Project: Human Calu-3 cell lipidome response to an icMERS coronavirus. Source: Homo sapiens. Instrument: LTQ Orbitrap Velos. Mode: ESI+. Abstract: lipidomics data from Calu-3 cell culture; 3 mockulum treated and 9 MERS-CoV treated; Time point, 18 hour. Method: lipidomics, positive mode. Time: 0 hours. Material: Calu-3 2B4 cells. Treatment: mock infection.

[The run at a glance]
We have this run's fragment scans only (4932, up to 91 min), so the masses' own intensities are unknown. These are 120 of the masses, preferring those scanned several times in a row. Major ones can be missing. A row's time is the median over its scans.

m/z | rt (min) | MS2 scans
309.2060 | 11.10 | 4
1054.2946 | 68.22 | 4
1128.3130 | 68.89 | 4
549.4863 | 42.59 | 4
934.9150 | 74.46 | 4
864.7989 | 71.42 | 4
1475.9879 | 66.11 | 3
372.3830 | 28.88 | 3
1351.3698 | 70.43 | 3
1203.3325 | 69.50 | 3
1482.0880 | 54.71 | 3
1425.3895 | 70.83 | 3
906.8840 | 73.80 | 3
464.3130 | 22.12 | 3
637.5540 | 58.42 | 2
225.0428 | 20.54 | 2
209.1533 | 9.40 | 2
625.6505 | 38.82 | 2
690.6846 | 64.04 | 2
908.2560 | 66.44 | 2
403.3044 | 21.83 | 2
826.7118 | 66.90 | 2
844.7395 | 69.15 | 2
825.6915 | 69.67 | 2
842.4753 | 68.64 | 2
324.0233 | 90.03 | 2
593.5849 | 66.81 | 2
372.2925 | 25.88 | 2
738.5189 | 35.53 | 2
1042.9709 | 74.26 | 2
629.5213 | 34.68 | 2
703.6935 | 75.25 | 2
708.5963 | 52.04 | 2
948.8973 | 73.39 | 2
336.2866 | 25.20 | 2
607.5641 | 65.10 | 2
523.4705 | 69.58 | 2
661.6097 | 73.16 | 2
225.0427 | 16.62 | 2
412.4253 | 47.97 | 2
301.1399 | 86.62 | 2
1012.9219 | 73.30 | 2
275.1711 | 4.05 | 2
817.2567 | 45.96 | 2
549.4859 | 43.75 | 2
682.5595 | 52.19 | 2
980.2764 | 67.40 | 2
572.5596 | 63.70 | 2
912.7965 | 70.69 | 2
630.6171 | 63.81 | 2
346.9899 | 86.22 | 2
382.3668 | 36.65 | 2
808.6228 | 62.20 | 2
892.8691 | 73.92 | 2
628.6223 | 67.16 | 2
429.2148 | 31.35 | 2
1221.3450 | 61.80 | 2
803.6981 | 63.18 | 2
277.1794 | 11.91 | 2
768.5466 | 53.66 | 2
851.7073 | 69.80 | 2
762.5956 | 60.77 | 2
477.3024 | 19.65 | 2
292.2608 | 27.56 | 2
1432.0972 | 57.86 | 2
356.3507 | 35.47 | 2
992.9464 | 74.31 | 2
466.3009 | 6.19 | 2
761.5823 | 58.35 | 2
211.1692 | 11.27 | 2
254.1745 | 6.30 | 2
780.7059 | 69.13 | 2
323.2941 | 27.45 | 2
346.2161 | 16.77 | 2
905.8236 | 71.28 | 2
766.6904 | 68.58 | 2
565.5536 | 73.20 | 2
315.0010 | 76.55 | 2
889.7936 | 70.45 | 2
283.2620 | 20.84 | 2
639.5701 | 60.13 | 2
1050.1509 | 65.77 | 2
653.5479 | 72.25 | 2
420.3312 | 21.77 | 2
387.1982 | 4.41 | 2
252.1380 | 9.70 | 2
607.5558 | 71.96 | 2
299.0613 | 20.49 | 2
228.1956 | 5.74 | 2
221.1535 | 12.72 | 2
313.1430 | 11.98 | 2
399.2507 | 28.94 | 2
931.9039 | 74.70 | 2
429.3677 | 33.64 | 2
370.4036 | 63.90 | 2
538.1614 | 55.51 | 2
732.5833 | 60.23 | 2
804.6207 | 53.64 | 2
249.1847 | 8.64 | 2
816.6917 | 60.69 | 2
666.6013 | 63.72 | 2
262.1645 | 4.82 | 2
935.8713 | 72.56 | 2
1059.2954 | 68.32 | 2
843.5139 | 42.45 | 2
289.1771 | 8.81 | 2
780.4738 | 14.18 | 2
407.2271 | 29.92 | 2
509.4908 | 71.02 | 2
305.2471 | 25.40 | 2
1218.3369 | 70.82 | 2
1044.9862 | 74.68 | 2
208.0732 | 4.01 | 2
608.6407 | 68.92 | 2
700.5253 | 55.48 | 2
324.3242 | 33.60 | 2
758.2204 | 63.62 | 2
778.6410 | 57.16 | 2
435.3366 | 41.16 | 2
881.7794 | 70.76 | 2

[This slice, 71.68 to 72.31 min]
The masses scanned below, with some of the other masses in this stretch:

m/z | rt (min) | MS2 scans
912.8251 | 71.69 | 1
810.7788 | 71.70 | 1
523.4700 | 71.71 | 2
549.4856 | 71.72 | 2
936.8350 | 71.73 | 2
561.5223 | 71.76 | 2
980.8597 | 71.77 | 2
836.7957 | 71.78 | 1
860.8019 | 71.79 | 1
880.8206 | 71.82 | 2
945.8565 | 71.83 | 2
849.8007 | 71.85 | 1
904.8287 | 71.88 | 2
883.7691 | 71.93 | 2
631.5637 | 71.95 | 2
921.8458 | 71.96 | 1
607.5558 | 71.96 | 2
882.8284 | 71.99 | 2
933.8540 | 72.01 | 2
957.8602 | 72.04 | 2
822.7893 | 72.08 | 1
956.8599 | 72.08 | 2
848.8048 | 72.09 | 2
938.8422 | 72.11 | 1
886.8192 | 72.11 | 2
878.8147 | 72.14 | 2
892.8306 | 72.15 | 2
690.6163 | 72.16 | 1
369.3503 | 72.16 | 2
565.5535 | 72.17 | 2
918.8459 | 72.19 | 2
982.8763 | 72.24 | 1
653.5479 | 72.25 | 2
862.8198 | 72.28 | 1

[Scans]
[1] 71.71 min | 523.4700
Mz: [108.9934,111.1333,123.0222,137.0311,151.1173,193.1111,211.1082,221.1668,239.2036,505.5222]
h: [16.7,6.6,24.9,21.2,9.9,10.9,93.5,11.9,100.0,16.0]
Ion formula C33H63O4+; adduct and structure open. A better scan would help confirm this. Much of the strong signal is not assigned to this ion.

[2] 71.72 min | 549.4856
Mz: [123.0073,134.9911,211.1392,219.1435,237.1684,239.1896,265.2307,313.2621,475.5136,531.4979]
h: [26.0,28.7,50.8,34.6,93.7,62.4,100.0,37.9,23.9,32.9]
Ion formula C35H65O4+; adduct and structure open. A better scan would help confirm this. Much of the strong signal is not assigned to this ion.

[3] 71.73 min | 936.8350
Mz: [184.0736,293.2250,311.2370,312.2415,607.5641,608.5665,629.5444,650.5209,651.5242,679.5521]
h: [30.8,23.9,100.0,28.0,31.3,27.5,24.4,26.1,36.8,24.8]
Not annotated.

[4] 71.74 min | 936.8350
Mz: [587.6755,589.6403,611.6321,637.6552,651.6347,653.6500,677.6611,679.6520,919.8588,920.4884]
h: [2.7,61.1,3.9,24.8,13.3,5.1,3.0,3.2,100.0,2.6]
Best ion formula, uncertain: C61H110NO5+.

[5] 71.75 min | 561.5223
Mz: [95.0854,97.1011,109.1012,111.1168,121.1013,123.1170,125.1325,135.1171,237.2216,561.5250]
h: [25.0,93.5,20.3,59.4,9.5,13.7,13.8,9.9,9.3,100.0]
Candidate ion formulas, none certain: C37H69O3+, score 0.87. If C37H69O3+: fragment formulas: 237.2216 C16H29O+, 135.1171 C10H15+, 125.1325 C9H17+, 123.1170 C9H15+, 121.1013 C9H13+, 111.1168 C8H15+, 109.1012 C8H13+, 97.1011 C7H13+, 95.0854 C7H11+.

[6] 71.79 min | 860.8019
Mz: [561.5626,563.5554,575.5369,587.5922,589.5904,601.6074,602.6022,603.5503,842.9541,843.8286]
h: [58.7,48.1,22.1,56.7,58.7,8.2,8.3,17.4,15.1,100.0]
Best ion formula, uncertain: C55H106NO5+. A better scan would help confirm this.

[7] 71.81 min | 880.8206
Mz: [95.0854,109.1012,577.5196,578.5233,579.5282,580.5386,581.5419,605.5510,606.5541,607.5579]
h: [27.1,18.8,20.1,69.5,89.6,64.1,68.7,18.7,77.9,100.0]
Best ion formula, uncertain: C55H108NO6+. What was isolated is the M+2 isotope of that ion.

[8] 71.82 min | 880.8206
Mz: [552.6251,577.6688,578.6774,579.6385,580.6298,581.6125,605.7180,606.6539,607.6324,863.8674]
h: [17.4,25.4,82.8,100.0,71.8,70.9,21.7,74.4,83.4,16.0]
Best ion formula, uncertain: C55H108NO6+. What was isolated is the M+2 isotope of that ion.

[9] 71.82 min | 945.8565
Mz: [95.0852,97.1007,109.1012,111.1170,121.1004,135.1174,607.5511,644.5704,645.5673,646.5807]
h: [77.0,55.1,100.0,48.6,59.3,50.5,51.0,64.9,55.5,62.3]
Best ion formula, uncertain: C59H113N2O6+. This ion alone may not settle the call.
Assigned peaks:
  646.5807 C41H76NO4+
  645.5673 C41H75NO4+•
  135.1174 C10H15+
  121.1004 C9H13+
  111.1170 C8H15+
  109.1012 C8H13+
  97.1007 C7H13+
  95.0852 C7H11+

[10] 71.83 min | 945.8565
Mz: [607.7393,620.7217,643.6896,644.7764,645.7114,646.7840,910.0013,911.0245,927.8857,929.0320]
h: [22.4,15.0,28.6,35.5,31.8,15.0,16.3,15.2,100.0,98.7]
Best ion formula, uncertain: C59H113N2O6+. This ion alone may not settle the call.

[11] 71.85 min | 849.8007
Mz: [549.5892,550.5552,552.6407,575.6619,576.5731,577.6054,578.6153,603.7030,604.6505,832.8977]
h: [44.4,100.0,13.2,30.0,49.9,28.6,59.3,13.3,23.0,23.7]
Best ion formula, uncertain: C53H105N2O5+.
Assigned peaks:
  577.6054 C38H77N2O+
  576.5731 C38H74NO2+
  550.5552 C36H72NO2+

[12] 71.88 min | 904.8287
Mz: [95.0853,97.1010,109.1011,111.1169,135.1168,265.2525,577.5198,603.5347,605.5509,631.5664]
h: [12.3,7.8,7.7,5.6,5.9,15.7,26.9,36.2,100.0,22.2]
Lipid: TG 54:2 (C57H106O6, [M+NH4]+). Only the total of carbons and double bonds is known.
Assigned peaks:
  631.5664 C41H75O4+
  605.5509 C39H73O4+
  603.5347 C39H71O4+
  577.5198 C37H69O4+
  265.2525 C18H33O+
  135.1168 C10H15+
  111.1169 C8H15+
  109.1011 C8H13+
  97.1010 C7H13+
  95.0853 C7H11+

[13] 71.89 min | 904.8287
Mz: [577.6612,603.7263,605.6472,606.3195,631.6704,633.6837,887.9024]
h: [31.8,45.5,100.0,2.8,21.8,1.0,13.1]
Best ion formula, uncertain: C57H110NO6+. A better scan would help confirm this.

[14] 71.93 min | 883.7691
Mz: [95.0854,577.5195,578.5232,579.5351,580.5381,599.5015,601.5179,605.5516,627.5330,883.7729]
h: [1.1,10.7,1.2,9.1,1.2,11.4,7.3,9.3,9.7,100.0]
Likely formula C55H104O6 ([M+Na]+, ion C55H104NaO6+).
Assigned peaks:
  883.7729 C55H104NaO6+ precursor
  627.5330 C39H72NaO4+
  599.5015 C37H68NaO4+
  95.0854 C7H11+

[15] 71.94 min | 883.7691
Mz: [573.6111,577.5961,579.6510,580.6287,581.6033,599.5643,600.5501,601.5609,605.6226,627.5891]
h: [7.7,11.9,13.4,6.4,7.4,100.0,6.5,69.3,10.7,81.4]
Likely formula C55H104O6 ([M+Na]+, ion C55H104NaO6+). Class: Glycerolipids. A better scan would help confirm this.
Assigned peaks:
  627.5891 C39H79O5+
  605.6226 C41H81O2+
  599.5643 C37H75O5+

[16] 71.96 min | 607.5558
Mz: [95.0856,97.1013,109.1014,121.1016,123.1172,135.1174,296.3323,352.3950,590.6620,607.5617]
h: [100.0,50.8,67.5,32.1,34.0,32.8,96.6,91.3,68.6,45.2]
Best ion formula, uncertain: C39H73O4+. What was isolated is the M+2 isotope of that ion.

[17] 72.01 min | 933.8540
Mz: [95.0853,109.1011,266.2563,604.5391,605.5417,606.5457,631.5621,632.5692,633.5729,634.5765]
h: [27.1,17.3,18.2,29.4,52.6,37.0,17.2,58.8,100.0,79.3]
Best ion formula, uncertain: C58H113N2O6+. This ion alone may not settle the call.
Assigned peaks:
  634.5765 C40H76NO4+
  633.5729 C40H75NO4+•
  631.5621 C36H75N2O6+
  606.5457 C38H72NO4+
  605.5417 C38H71NO4+•
  109.1011 C8H13+
  95.0853 C7H11+

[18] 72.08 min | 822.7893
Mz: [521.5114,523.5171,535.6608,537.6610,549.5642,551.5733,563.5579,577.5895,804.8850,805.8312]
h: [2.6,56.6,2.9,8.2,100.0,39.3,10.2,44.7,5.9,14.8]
Best ion formula, uncertain: C52H104NO5+. A better scan would help confirm this.

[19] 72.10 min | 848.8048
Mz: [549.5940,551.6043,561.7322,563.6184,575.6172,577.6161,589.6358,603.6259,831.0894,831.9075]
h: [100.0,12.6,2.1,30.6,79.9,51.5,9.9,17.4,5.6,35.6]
Best ion formula, uncertain: C54H106NO5+. A better scan would help confirm this.

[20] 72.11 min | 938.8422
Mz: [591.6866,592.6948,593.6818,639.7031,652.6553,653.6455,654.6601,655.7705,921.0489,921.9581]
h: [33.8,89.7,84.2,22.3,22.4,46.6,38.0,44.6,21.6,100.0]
Best ion formula, uncertain: C61H110NO5+. What was isolated is the M+2 isotope of that ion.

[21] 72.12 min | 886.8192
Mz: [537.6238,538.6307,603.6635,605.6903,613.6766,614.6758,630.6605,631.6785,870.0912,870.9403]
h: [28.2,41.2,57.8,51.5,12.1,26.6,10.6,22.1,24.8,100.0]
Best ion formula, uncertain: C57H108NO5+.

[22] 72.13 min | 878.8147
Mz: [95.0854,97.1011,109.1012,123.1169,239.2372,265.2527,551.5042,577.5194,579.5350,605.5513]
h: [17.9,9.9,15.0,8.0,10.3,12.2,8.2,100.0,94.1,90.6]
Lipid: TG 52:1 (C55H104O6, [M+NH4]+). Sum composition; the individual chains are not resolved.
Assigned peaks:
  605.5513 C39H73O4+
  579.5350 C37H71O4+
  577.5194 C37H69O4+
  551.5042 C35H67O4+
  265.2527 C18H33O+
  239.2372 C16H31O+
  123.1169 C9H15+
  109.1012 C8H13+
  97.1011 C7H13+
  95.0854 C7H11+

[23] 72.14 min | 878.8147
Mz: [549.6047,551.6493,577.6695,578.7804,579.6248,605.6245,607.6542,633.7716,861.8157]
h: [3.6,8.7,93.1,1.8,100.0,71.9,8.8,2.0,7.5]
Best ion formula, uncertain: C55H108NO6+.

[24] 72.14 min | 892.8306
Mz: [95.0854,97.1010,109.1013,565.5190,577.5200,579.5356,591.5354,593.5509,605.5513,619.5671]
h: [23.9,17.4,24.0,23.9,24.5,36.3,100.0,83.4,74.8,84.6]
[M+NH4]+ of TG 53:1, C56H106O6 (rule-based lipid annotation). Sum composition; the individual chains are not resolved.
Assigned peaks:
  619.5671 C40H75O4+
  605.5513 C39H73O4+
  593.5509 C38H73O4+
  591.5354 C38H71O4+
  579.5356 C37H71O4+
  577.5200 C37H69O4+
  565.5190 C36H69O4+
  109.1013 C8H13+
  97.1010 C7H13+
  95.0854 C7H11+

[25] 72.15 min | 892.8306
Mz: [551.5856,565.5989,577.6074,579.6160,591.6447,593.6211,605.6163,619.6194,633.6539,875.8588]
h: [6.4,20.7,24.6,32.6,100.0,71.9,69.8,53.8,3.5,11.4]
Best ion formula, uncertain: C56H110NO6+.

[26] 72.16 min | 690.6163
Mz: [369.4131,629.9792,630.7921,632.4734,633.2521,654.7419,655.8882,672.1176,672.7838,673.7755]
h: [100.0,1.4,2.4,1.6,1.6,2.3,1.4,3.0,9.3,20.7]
Best ion formula, uncertain: C47H80NO2+. A better scan would help confirm this. Much of the strong signal is not assigned to this ion.

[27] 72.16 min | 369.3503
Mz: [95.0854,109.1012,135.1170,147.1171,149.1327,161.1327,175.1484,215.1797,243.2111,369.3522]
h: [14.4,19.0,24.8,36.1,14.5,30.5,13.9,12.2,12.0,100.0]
Ion formula C27H45+; adduct and structure open.
Assigned peaks:
  369.3522 C27H45+ precursor
  243.2111 C18H27+
  215.1797 C16H23+
  175.1484 C13H19+
  161.1327 C12H17+
  149.1327 C11H17+
  147.1171 C11H15+
  135.1170 C10H15+
  109.1012 C8H13+
  95.0854 C7H11+

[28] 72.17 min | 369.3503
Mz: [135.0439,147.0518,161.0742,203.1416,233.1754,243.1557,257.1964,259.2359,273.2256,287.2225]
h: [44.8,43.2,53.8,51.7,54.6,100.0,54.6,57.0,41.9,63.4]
Ion formula C27H45+; adduct and structure open. A better scan would help confirm this. Much of the strong signal is not assigned to this ion.

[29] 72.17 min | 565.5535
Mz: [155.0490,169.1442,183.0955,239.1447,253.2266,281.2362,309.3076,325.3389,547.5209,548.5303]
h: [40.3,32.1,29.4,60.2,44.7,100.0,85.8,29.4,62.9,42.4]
Mass differences fit NH3 to 548.5303. Low-mass fragments fit 169.1442 C8H17N4+.

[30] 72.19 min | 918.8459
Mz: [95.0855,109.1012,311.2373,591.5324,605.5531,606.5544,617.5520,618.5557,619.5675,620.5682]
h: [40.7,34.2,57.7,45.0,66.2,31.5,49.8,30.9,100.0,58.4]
[M+NH4]+ of TG 55:2, C58H108O6 (rule-based lipid annotation).
Assigned peaks:
  619.5675 C40H75O4+
  618.5557 C40H74O4+•
  617.5520 C40H73O4+
  605.5531 C39H73O4+
  591.5324 C38H71O4+
  311.2373 C22H31O+
  109.1012 C8H13+
  95.0855 C7H11+

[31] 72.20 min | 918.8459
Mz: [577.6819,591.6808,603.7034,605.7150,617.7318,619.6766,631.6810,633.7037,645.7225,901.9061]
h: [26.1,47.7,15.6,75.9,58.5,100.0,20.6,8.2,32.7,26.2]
Best ion formula, uncertain: C58H112NO6+.

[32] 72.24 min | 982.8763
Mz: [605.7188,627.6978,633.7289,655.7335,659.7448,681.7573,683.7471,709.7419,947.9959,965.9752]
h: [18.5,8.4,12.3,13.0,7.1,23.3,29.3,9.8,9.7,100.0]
Best ion formula, uncertain: C63H116NO6+. Much of the strong signal is not assigned to this ion.

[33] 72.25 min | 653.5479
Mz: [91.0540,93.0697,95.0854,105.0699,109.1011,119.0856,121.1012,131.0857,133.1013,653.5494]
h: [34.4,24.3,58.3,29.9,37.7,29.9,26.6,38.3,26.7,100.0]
Ion formula C43H73O4+; adduct and structure open. Class: Glycerolipids.
Assigned peaks:
  653.5494 C43H73O4+ precursor
  133.1013 C10H13+
  131.0857 C10H11+
  121.1012 C9H13+
  119.0856 C9H11+
  109.1011 C8H13+
  105.0699 C8H9+
  95.0854 C7H11+
  93.0697 C7H9+
  91.0540 C7H7+

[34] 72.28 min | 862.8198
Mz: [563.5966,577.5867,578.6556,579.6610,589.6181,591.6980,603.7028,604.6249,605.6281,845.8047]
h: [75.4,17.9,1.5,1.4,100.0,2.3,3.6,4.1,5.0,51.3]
Best ion formula, uncertain: C55H108NO5+. A better scan would help confirm this.

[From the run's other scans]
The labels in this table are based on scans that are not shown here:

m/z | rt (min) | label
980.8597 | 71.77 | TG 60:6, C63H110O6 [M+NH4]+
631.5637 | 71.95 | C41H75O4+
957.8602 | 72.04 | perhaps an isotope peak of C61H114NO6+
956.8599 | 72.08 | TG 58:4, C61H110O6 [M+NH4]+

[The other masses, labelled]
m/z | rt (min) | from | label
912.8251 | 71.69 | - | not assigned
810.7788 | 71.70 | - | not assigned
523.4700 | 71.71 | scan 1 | probably C33H63O4+ (the spectrum may be mixed)
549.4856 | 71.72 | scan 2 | probably C35H65O4+ (the spectrum may be mixed)
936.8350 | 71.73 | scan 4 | tentatively C61H110NO5+
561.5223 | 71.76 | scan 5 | not assigned
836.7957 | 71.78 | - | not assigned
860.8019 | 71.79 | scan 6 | tentatively C55H106NO5+
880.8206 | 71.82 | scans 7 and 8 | perhaps an isotope peak of C55H108NO6+
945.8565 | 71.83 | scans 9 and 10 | tentatively C59H113N2O6+
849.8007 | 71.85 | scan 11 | tentatively C53H105N2O5+
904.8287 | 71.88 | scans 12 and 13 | TG 54:2, C57H106O6 [M+NH4]+
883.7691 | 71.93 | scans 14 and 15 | probably C55H104O6 [M+Na]+
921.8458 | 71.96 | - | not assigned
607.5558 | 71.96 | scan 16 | perhaps an isotope peak of C39H73O4+
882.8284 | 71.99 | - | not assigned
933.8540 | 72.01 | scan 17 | tentatively C58H113N2O6+
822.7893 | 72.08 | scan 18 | tentatively C52H104NO5+
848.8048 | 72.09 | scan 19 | tentatively C54H106NO5+
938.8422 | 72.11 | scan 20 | perhaps an isotope peak of C61H110NO5+
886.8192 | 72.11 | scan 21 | tentatively C57H108NO5+
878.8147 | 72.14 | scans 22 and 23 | TG 52:1, C55H104O6 [M+NH4]+
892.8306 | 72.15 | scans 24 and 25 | TG 53:1, C56H106O6 [M+NH4]+
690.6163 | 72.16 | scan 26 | tentatively C47H80NO2+ (the spectrum may be mixed)
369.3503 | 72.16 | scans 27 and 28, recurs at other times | C27H45+ (perhaps background, or a peak's tail)
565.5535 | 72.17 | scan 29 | not assigned
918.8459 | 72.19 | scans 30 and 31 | TG 55:2, C58H108O6 [M+NH4]+
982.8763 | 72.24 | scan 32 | tentatively C63H116NO6+ (the spectrum may be mixed)
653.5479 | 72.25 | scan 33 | C43H73O4+
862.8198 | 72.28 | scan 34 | tentatively C55H108NO5+